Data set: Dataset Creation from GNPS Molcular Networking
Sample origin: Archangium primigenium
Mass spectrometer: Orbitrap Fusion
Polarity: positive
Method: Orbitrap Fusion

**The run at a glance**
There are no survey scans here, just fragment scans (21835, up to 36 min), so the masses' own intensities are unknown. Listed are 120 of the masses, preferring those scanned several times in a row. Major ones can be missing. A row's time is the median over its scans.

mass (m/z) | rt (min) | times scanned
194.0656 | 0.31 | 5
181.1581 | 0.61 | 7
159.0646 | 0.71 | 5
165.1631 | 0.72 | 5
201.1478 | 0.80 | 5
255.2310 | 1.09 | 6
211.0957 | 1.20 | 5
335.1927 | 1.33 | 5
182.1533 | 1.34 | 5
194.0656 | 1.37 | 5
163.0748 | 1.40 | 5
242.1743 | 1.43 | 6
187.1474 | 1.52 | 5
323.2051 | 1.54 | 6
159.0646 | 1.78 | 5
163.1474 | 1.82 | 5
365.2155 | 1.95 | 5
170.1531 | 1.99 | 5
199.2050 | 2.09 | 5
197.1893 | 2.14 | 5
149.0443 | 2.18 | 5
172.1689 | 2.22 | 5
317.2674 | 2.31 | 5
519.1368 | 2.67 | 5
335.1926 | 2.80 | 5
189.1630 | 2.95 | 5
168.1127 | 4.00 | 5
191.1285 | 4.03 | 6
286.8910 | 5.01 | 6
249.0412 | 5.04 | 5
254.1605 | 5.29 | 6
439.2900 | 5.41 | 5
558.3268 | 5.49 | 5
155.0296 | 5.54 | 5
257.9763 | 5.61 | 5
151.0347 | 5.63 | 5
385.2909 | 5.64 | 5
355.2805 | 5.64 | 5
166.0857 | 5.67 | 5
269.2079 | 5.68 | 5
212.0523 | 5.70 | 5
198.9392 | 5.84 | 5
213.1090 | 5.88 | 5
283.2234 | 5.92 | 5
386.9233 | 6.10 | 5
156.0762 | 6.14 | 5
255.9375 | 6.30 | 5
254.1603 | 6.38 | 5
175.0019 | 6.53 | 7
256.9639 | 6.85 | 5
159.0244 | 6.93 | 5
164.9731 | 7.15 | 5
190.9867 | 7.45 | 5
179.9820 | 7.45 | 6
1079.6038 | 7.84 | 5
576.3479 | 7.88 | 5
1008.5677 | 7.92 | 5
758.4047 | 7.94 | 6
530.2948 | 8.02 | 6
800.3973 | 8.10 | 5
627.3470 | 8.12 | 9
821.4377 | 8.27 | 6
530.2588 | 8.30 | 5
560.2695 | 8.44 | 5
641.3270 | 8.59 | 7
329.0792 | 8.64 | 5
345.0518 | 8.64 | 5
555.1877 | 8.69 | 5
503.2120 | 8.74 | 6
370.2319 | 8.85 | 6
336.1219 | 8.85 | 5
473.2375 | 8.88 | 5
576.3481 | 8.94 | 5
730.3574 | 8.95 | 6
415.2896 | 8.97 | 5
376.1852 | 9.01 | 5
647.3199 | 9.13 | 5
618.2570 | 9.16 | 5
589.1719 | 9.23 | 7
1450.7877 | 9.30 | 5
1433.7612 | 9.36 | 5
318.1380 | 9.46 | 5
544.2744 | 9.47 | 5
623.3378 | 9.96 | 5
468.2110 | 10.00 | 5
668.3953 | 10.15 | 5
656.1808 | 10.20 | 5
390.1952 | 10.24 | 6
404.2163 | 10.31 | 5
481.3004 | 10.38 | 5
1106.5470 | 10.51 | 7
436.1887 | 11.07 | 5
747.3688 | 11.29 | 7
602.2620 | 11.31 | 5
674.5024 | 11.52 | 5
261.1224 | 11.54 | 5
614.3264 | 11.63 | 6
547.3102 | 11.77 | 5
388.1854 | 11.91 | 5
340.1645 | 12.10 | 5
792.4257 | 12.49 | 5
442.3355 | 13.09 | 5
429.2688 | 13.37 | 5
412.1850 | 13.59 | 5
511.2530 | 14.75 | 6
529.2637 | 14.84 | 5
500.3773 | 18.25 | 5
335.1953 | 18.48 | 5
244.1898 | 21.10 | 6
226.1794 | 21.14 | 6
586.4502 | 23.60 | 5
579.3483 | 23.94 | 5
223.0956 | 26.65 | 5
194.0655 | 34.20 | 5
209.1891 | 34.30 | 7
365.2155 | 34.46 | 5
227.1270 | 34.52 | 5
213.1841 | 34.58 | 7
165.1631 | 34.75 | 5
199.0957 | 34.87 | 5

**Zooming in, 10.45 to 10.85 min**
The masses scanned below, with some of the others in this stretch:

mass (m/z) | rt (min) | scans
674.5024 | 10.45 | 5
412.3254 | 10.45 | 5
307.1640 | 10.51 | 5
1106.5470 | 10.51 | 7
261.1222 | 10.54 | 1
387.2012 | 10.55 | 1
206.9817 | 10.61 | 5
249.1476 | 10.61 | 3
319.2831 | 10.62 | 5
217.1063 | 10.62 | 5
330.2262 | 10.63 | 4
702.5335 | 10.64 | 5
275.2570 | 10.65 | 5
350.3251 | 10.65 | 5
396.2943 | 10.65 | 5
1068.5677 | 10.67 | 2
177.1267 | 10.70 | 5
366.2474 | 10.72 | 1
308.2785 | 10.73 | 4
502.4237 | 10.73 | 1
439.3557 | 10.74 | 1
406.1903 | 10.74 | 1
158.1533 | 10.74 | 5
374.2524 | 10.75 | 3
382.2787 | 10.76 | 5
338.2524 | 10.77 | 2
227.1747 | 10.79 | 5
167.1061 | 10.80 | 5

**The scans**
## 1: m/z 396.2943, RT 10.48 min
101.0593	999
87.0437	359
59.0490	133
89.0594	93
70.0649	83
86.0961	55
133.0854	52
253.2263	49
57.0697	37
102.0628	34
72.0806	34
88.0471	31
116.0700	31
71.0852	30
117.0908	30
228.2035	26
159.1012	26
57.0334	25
Likely formula C19H38O7 ([M+NH4]+, ion C19H42NO7+).
Fragment ions:
59.0490: C3H7O+
87.0437: C4H7O2+
89.0594: C4H9O2+
101.0593: C5H9O2+
133.0854: C6H13O3+

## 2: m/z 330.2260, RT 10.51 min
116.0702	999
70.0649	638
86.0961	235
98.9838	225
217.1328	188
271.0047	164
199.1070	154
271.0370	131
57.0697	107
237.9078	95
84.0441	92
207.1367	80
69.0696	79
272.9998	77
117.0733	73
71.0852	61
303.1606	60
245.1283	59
Composition C17H32NO5+; not identified further.
Fragment ions:
57.0697: C4H9+
69.0696: C5H9+
70.0649: C4H8N+
71.0852: C5H11+
84.0441: C4H6NO+
86.0961: C5H12N+
116.0702: C5H10NO2+

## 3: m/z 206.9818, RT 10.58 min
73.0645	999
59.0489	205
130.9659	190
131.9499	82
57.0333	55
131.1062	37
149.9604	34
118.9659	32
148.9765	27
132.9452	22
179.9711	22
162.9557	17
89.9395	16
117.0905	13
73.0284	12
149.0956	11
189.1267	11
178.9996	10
Not annotated.

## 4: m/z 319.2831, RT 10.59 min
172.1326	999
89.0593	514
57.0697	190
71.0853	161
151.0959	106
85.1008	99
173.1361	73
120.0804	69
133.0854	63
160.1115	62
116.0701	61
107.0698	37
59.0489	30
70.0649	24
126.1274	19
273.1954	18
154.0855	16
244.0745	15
Composition C18H39O4+; not identified further. Some main peaks are unassigned, so the spectrum may be mixed.

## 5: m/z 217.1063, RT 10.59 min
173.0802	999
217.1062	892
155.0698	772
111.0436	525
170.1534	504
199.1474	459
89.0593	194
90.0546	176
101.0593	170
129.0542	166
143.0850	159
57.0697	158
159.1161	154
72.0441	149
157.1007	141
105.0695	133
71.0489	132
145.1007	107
Tentative composition C10H17O5+.
Chance of each structure for C10H16O5 [M+H]+:
0.10 Lactone G (AA-DEG), O=C1CCCCC(=O)OCCOCCO1
0.90 none of these
Fragment ions:
57.0697: C4H9+
71.0489: C4H7O+
89.0593: C4H9O2+
101.0593: C5H9O2+
105.0695: C8H9+
111.0436: C6H7O2+
129.0542: C6H9O3+ (loss of C4H8O2)
155.0698: C8H11O3+ (loss of C2H6O2)
173.0802: C8H13O4+ (loss of C2H4O)
217.1062: C10H17O5+ precursor

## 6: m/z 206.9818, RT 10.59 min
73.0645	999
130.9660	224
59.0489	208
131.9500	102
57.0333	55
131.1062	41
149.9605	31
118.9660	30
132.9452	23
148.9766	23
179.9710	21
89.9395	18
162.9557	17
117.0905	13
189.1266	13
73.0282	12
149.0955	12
Losses from the precursor: C2H5NO2 to 131.9500.

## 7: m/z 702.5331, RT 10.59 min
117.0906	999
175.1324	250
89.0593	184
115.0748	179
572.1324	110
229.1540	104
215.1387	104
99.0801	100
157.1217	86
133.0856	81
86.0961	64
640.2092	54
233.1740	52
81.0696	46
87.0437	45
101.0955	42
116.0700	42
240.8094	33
Likely formula C35H72O12 ([M+NH4]+, ion C35H76NO12+). Likely class: Organooxygen compounds.
Fragment ions:
81.0696: C6H9+
87.0437: C4H7O2+
89.0593: C4H9O2+
99.0801: C6H11O+
101.0955: C6H13O+
115.0748: C6H11O2+
117.0906: C6H13O2+
133.0856: C6H13O3+
157.1217: C9H17O2+
175.1324: C9H19O3+
233.1740: C12H25O4+

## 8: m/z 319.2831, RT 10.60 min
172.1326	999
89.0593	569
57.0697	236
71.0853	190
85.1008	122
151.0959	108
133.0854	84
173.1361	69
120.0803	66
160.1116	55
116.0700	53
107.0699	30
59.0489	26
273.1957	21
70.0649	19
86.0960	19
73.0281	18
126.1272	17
Composition C18H39O4+; not identified further. Likely class: Organooxygen compounds.
Fragment ions:
57.0697: C4H9+
71.0853: C5H11+
85.1008: C6H13+
151.0959: C6H15O4+

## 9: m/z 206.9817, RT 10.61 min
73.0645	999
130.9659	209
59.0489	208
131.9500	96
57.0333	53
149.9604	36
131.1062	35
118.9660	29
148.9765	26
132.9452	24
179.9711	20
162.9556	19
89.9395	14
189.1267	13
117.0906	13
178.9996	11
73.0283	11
Unassigned.

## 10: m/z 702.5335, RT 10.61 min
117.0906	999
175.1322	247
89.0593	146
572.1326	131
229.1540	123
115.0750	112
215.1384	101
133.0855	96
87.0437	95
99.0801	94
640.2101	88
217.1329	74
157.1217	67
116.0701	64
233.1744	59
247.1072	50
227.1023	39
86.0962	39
Likely formula C35H72O12 ([M+NH4]+, ion C35H76NO12+). Likely class: Organooxygen compounds.
Fragment ions:
87.0437: C4H7O2+
89.0593: C4H9O2+
99.0801: C6H11O+
115.0750: C6H11O2+
117.0906: C6H13O2+
133.0855: C6H13O3+
157.1217: C9H17O2+
175.1322: C9H19O3+
233.1744: C12H25O4+

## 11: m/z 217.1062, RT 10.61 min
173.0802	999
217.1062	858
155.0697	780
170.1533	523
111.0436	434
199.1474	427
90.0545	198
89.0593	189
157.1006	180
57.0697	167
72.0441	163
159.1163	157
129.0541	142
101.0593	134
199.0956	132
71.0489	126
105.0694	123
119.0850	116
Tentative composition C10H17O5+.
Fragment ions:
57.0697: C4H9+
71.0489: C4H7O+
89.0593: C4H9O2+
101.0593: C5H9O2+
105.0694: C8H9+
111.0436: C6H7O2+
119.0850: C9H11+
129.0541: C6H9O3+ (loss of C4H8O2)
155.0697: C8H11O3+ (loss of C2H6O2)
173.0802: C8H13O4+ (loss of C2H4O)
199.0956: C10H15O4+ (loss of H2O)
217.1062: C10H17O5+ precursor

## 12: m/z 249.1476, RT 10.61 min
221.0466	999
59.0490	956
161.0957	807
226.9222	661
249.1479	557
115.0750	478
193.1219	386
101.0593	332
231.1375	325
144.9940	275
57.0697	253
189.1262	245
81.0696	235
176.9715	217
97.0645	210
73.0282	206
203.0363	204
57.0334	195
Likely formula C15H20O3 ([M+H]+, ion C15H21O3+).
Fragment ions:
57.0334: C3H5O+
57.0697: C4H9+
59.0490: C3H7O+
73.0282: C3H5O2+
81.0696: C6H9+
97.0645: C6H9O+
101.0593: C5H9O2+
115.0750: C6H11O2+
161.0957: C11H13O+ (loss of C4H8O2)
189.1262: C13H17O+ (loss of C2H4O2)
193.1219: C12H17O2+ (loss of C3H4O)
231.1375: C15H19O2+ (loss of H2O)
249.1479: C15H21O3+ precursor

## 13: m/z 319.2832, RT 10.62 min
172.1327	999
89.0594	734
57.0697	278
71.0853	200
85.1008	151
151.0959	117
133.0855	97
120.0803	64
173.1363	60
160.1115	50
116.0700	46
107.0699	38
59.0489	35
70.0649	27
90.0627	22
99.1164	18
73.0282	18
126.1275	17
Composition C18H39O4+; not identified further. Likely class: Organooxygen compounds.
Fragment ions:
57.0697: C4H9+
71.0853: C5H11+
85.1008: C6H13+
151.0959: C6H15O4+

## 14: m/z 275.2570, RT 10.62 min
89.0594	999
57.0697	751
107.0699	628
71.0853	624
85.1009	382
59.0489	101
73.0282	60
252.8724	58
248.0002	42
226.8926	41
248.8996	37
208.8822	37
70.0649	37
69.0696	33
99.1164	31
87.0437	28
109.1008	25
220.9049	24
Likely 2-(2-dodecoxyethoxy)ethanol, CCCCCCCCCCCCOCCOCCO or a close isomer (C16H34O3, [M+H]+). Likely class: Organooxygen compounds.
Fragment ions:
57.0697: C4H9+
59.0489: C3H7O+
71.0853: C5H11+
73.0282: C3H5O2+
85.1009: C6H13+
107.0699: C4H11O3+

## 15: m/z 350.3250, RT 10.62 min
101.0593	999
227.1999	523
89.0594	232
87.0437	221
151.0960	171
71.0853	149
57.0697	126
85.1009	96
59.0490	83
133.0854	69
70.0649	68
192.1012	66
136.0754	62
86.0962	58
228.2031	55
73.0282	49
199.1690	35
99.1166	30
Likely formula C19H40O4 ([M+NH4]+, ion C19H44NO4+). Likely class: Organooxygen compounds.
Chance of each structure for C19H40O4 [M+NH4]+:
0.45 2-[2-(2-tridecoxyethoxy)ethoxy]ethanol, CCCCCCCCCCCCCOCCOCCOCCO
0.05 2-[2-[2-(11-methyldodecoxy)ethoxy]ethoxy]ethanol, CC(C)CCCCCCCCCCOCCOCCOCCO
0.50 none of these
Fragment ions:
57.0697: C4H9+
59.0490: C3H7O+
71.0853: C5H11+
73.0282: C3H5O2+
85.1009: C6H13+
87.0437: C4H7O2+
101.0593: C5H9O2+
151.0960: C6H15O4+

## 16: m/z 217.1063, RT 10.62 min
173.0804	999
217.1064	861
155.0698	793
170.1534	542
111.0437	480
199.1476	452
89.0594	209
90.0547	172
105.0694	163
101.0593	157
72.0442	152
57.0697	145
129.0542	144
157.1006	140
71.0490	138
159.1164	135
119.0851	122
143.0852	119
Tentative composition C10H17O5+.
Fragment ions:
57.0697: C4H9+
71.0490: C4H7O+
89.0594: C4H9O2+
101.0593: C5H9O2+
105.0694: C8H9+
111.0437: C6H7O2+
119.0851: C9H11+
129.0542: C6H9O3+ (loss of C4H8O2)
155.0698: C8H11O3+ (loss of C2H6O2)
173.0804: C8H13O4+ (loss of C2H4O)
217.1064: C10H17O5+ precursor

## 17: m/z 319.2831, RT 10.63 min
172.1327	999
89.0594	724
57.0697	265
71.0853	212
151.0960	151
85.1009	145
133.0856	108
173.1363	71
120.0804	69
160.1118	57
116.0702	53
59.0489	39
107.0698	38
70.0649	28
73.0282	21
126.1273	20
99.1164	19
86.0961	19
Composition C18H39O4+; not identified further. Likely class: Organooxygen compounds.
Fragment ions:
57.0697: C4H9+
71.0853: C5H11+
85.1009: C6H13+
151.0960: C6H15O4+

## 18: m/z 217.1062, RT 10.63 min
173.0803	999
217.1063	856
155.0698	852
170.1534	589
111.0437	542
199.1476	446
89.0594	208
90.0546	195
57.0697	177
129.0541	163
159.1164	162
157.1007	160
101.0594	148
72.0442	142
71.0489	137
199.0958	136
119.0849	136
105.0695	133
Tentative composition C10H17O5+.
Fragment ions:
57.0697: C4H9+
71.0489: C4H7O+
89.0594: C4H9O2+
101.0594: C5H9O2+
105.0695: C8H9+
111.0437: C6H7O2+
119.0849: C9H11+
129.0541: C6H9O3+ (loss of C4H8O2)
155.0698: C8H11O3+ (loss of C2H6O2)
173.0803: C8H13O4+ (loss of C2H4O)
199.0958: C10H15O4+ (loss of H2O)
217.1063: C10H17O5+ precursor

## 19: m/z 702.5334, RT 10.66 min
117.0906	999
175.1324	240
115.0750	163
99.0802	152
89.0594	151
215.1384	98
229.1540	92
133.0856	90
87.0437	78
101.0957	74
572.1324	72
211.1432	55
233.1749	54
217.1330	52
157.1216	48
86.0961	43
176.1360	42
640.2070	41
Likely formula C35H72O12 ([M+NH4]+, ion C35H76NO12+). Likely class: Organooxygen compounds.
Fragment ions:
87.0437: C4H7O2+
89.0594: C4H9O2+
99.0802: C6H11O+
101.0957: C6H13O+
115.0750: C6H11O2+
117.0906: C6H13O2+
133.0856: C6H13O3+
157.1216: C9H17O2+
175.1324: C9H19O3+

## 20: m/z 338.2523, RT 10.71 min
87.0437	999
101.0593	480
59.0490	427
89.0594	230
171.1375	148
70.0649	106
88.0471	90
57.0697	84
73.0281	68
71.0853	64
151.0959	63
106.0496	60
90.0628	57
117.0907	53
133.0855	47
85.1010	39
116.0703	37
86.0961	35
Likely formula C16H32O6 ([M+NH4]+, ion C16H36NO6+).
Fragment ions:
57.0697: C4H9+
59.0490: C3H7O+
71.0853: C5H11+
73.0281: C3H5O2+
87.0437: C4H7O2+
89.0594: C4H9O2+
101.0593: C5H9O2+
117.0907: C6H13O2+
133.0855: C6H13O3+
151.0959: C6H15O4+
171.1375: C10H19O2+

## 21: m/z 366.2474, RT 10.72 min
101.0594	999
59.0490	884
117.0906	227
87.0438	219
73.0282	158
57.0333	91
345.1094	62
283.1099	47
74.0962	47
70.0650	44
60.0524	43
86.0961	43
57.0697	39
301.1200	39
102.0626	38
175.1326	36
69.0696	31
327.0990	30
Likely formula C17H32O7 ([M+NH4]+, ion C17H36NO7+).
Fragment ions:
57.0333: C3H5O+
59.0490: C3H7O+
73.0282: C3H5O2+
87.0438: C4H7O2+
101.0594: C5H9O2+
117.0906: C6H13O2+

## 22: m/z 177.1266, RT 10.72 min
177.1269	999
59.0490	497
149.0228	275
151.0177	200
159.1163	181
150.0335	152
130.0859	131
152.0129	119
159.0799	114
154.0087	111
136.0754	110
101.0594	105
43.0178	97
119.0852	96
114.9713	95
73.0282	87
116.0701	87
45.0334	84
Likely formula C12H16O ([M+H]+, ion C12H17O+).

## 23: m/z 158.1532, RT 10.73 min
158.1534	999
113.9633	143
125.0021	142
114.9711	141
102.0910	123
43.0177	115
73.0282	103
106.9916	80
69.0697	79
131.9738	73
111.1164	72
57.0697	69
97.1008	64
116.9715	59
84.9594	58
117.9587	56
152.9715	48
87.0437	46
Likely formula C9H19NO ([M+H]+, ion C9H20NO+).

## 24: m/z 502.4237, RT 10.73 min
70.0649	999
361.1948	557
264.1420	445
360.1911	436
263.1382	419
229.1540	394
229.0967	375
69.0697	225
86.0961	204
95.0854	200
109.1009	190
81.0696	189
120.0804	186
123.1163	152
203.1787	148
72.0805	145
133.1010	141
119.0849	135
Composition C32H56NO3+; not identified further.
Fragment ions:
69.0697: C5H9+
81.0696: C6H9+
95.0854: C7H11+
109.1009: C8H13+
119.0849: C9H11+
123.1163: C9H15+
133.1010: C10H13+
203.1787: C15H23+

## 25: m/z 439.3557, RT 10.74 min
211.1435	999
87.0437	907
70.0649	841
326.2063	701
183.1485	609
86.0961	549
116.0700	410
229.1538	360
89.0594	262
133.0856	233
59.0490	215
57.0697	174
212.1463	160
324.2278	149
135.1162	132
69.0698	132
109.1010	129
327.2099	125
Fragments with one fitting formula: 135.1162 C10H15+, 133.0856 C6H13O3+, 116.0700 C5H10NO2+, 109.1010 C8H13+, 89.0594 C4H9O2+, 87.0437 C4H7O2+, 86.0961 C5H12N+, 70.0649 C4H8N+, 69.0698 C5H9+, 59.0490 C3H7O+, 57.0697 C4H9+. Possible markers: 133.0856 (polyethylene glycol unit), 89.0594 (polyethylene glycol unit), 86.0961 (leucine or isoleucine immonium).

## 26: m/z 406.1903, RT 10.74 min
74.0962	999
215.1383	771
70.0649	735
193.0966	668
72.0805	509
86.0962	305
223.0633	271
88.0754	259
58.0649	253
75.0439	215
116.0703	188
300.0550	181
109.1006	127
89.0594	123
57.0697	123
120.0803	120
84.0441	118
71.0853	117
Fragments with one fitting formula: 120.0803 C8H10N+, 116.0703 C5H10NO2+, 109.1006 C8H13+, 89.0594 C4H9O2+, 88.0754 C4H10NO+, 86.0962 C5H12N+, 84.0441 C4H6NO+, 75.0439 C3H7O2+, 74.0962 C4H12N+, 72.0805 C4H10N+, 71.0853 C5H11+, 70.0649 C4H8N+, 58.0649 C3H8N+, 57.0697 C4H9+. Possible markers: 86.0962 (leucine or isoleucine immonium), 70.0649 (proline immonium).

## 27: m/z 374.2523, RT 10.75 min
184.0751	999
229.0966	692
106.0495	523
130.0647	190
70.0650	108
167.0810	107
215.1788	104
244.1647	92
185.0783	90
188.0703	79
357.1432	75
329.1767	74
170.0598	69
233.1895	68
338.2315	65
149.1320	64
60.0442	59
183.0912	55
Fragments with one fitting formula: 167.0810 C8H11N2O2+, 149.1320 C11H17+, 130.0647 C9H8N+, 106.0495 C3H8NO3+, 70.0650 C4H8N+, 60.0442 C2H6NO+. Possible markers: 130.0647 (indole methylene).

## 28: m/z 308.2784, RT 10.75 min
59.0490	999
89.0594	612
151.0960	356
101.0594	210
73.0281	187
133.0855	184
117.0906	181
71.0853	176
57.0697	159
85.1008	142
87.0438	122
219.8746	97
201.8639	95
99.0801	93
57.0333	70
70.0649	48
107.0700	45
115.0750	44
[M+NH4]+ of C16H34O4; a weak lead is 2-[2-(2-decoxyethoxy)ethoxy]ethanol, CCCCCCCCCCOCCOCCOCCO or something close to it. Likely class: Organooxygen compounds.
Chance of each structure for C16H34O4 [M+NH4]+:
0.14 2-[2-(2-decoxyethoxy)ethoxy]ethanol, CCCCCCCCCCOCCOCCOCCO
0.86 none of these
Fragment ions:
57.0333: C3H5O+
57.0697: C4H9+
59.0490: C3H7O+
71.0853: C5H11+
73.0281: C3H5O2+
85.1008: C6H13+
87.0438: C4H7O2+
99.0801: C6H11O+
101.0594: C5H9O2+
107.0700: C4H11O3+
115.0750: C6H11O2+
117.0906: C6H13O2+
151.0960: C6H15O4+

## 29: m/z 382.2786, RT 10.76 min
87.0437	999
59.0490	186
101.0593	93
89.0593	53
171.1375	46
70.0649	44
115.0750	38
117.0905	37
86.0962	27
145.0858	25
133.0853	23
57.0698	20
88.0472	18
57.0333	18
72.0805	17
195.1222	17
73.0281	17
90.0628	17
Likely formula C18H36O7 ([M+NH4]+, ion C18H40NO7+).
Fragment ions:
59.0490: C3H7O+
87.0437: C4H7O2+
89.0593: C4H9O2+
101.0593: C5H9O2+
171.1375: C10H19O2+

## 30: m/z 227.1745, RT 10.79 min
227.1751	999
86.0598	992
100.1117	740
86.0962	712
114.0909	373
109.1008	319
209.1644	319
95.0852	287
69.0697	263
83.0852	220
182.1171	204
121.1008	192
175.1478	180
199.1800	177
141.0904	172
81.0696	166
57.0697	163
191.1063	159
Composition C12H23N2O2+; not identified further.
Fragment ions:
57.0697: C4H9+
69.0697: C5H9+
81.0696: C6H9+
83.0852: C6H11+
86.0598: C4H8NO+
86.0962: C5H12N+
95.0852: C7H11+
100.1117: C6H14N+
109.1008: C8H13+
114.0909: C6H12NO+
121.1008: C9H13+
141.0904: C8H13O2+ (loss of C4H10N2)
182.1171: C10H16NO2+ (loss of C2H7N)
199.1800: C11H23N2O+ (loss of CO)
209.1644: C12H21N2O+ (loss of H2O)
227.1751: C12H23N2O2+ precursor

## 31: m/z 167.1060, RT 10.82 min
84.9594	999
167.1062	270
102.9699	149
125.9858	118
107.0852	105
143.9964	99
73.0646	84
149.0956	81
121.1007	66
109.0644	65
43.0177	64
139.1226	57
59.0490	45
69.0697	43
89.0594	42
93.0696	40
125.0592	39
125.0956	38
Likely formula C10H14O2 ([M+H]+, ion C10H15O2+). Some main peaks are unassigned, so the spectrum may be mixed.

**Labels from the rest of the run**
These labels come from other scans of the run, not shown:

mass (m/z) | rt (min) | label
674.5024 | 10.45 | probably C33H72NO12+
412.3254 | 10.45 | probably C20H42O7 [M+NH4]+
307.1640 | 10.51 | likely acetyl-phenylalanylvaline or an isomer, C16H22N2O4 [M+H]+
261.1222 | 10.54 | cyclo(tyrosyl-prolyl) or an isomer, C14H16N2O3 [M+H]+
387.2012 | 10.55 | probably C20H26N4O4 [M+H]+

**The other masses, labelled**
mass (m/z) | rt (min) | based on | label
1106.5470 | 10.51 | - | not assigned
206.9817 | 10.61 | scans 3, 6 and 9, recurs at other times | not assigned (perhaps background, or a peak's tail)
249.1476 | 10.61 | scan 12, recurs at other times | probably C15H20O3 [M+H]+ (perhaps background, or a peak's tail)
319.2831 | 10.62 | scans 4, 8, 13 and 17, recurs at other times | probably C18H39O4+ (the spectrum may be mixed) (perhaps background, or a peak's tail)
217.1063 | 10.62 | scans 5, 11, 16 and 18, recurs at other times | tentatively C10H17O5+ (perhaps background, or a peak's tail)
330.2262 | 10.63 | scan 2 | C17H32NO5+
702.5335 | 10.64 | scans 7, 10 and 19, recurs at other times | probably C35H72O12 [M+NH4]+ (perhaps background, or a peak's tail)
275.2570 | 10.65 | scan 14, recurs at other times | likely 2-(2-dodecoxyethoxy)ethanol or an isomer, C16H34O3 [M+H]+, usually a lab contaminant (perhaps background, or a peak's tail)
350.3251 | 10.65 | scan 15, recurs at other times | probably C19H40O4 [M+NH4]+ (perhaps background, or a peak's tail)
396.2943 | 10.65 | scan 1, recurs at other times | probably C19H38O7 [M+NH4]+ (perhaps background, or a peak's tail)
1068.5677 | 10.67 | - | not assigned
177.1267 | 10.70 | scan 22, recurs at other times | probably C12H16O [M+H]+ (perhaps background, or a peak's tail)
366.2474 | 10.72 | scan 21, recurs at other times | probably C17H32O7 [M+NH4]+ (perhaps background, or a peak's tail)
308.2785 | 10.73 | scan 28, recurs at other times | tentatively 2-[2-(2-decoxyethoxy)ethoxy]ethanol or an isomer, C16H34O4 [M+NH4]+, usually a lab contaminant (perhaps background, or a peak's tail)
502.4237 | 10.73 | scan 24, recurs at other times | C32H56NO3+ (perhaps background, or a peak's tail)
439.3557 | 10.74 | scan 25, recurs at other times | not assigned (perhaps background, or a peak's tail)
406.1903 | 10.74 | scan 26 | not assigned
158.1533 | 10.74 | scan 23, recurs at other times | probably C9H19NO [M+H]+ (perhaps background, or a peak's tail)
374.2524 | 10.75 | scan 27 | not assigned
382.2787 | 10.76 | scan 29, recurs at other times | probably C18H36O7 [M+NH4]+ (perhaps background, or a peak's tail)
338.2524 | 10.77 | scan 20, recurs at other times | probably C16H32O6 [M+NH4]+ (perhaps background, or a peak's tail)
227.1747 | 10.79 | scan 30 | C12H23N2O2+
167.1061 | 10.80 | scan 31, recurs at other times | probably C10H14O2 [M+H]+ (the spectrum may be mixed) (perhaps background, or a peak's tail)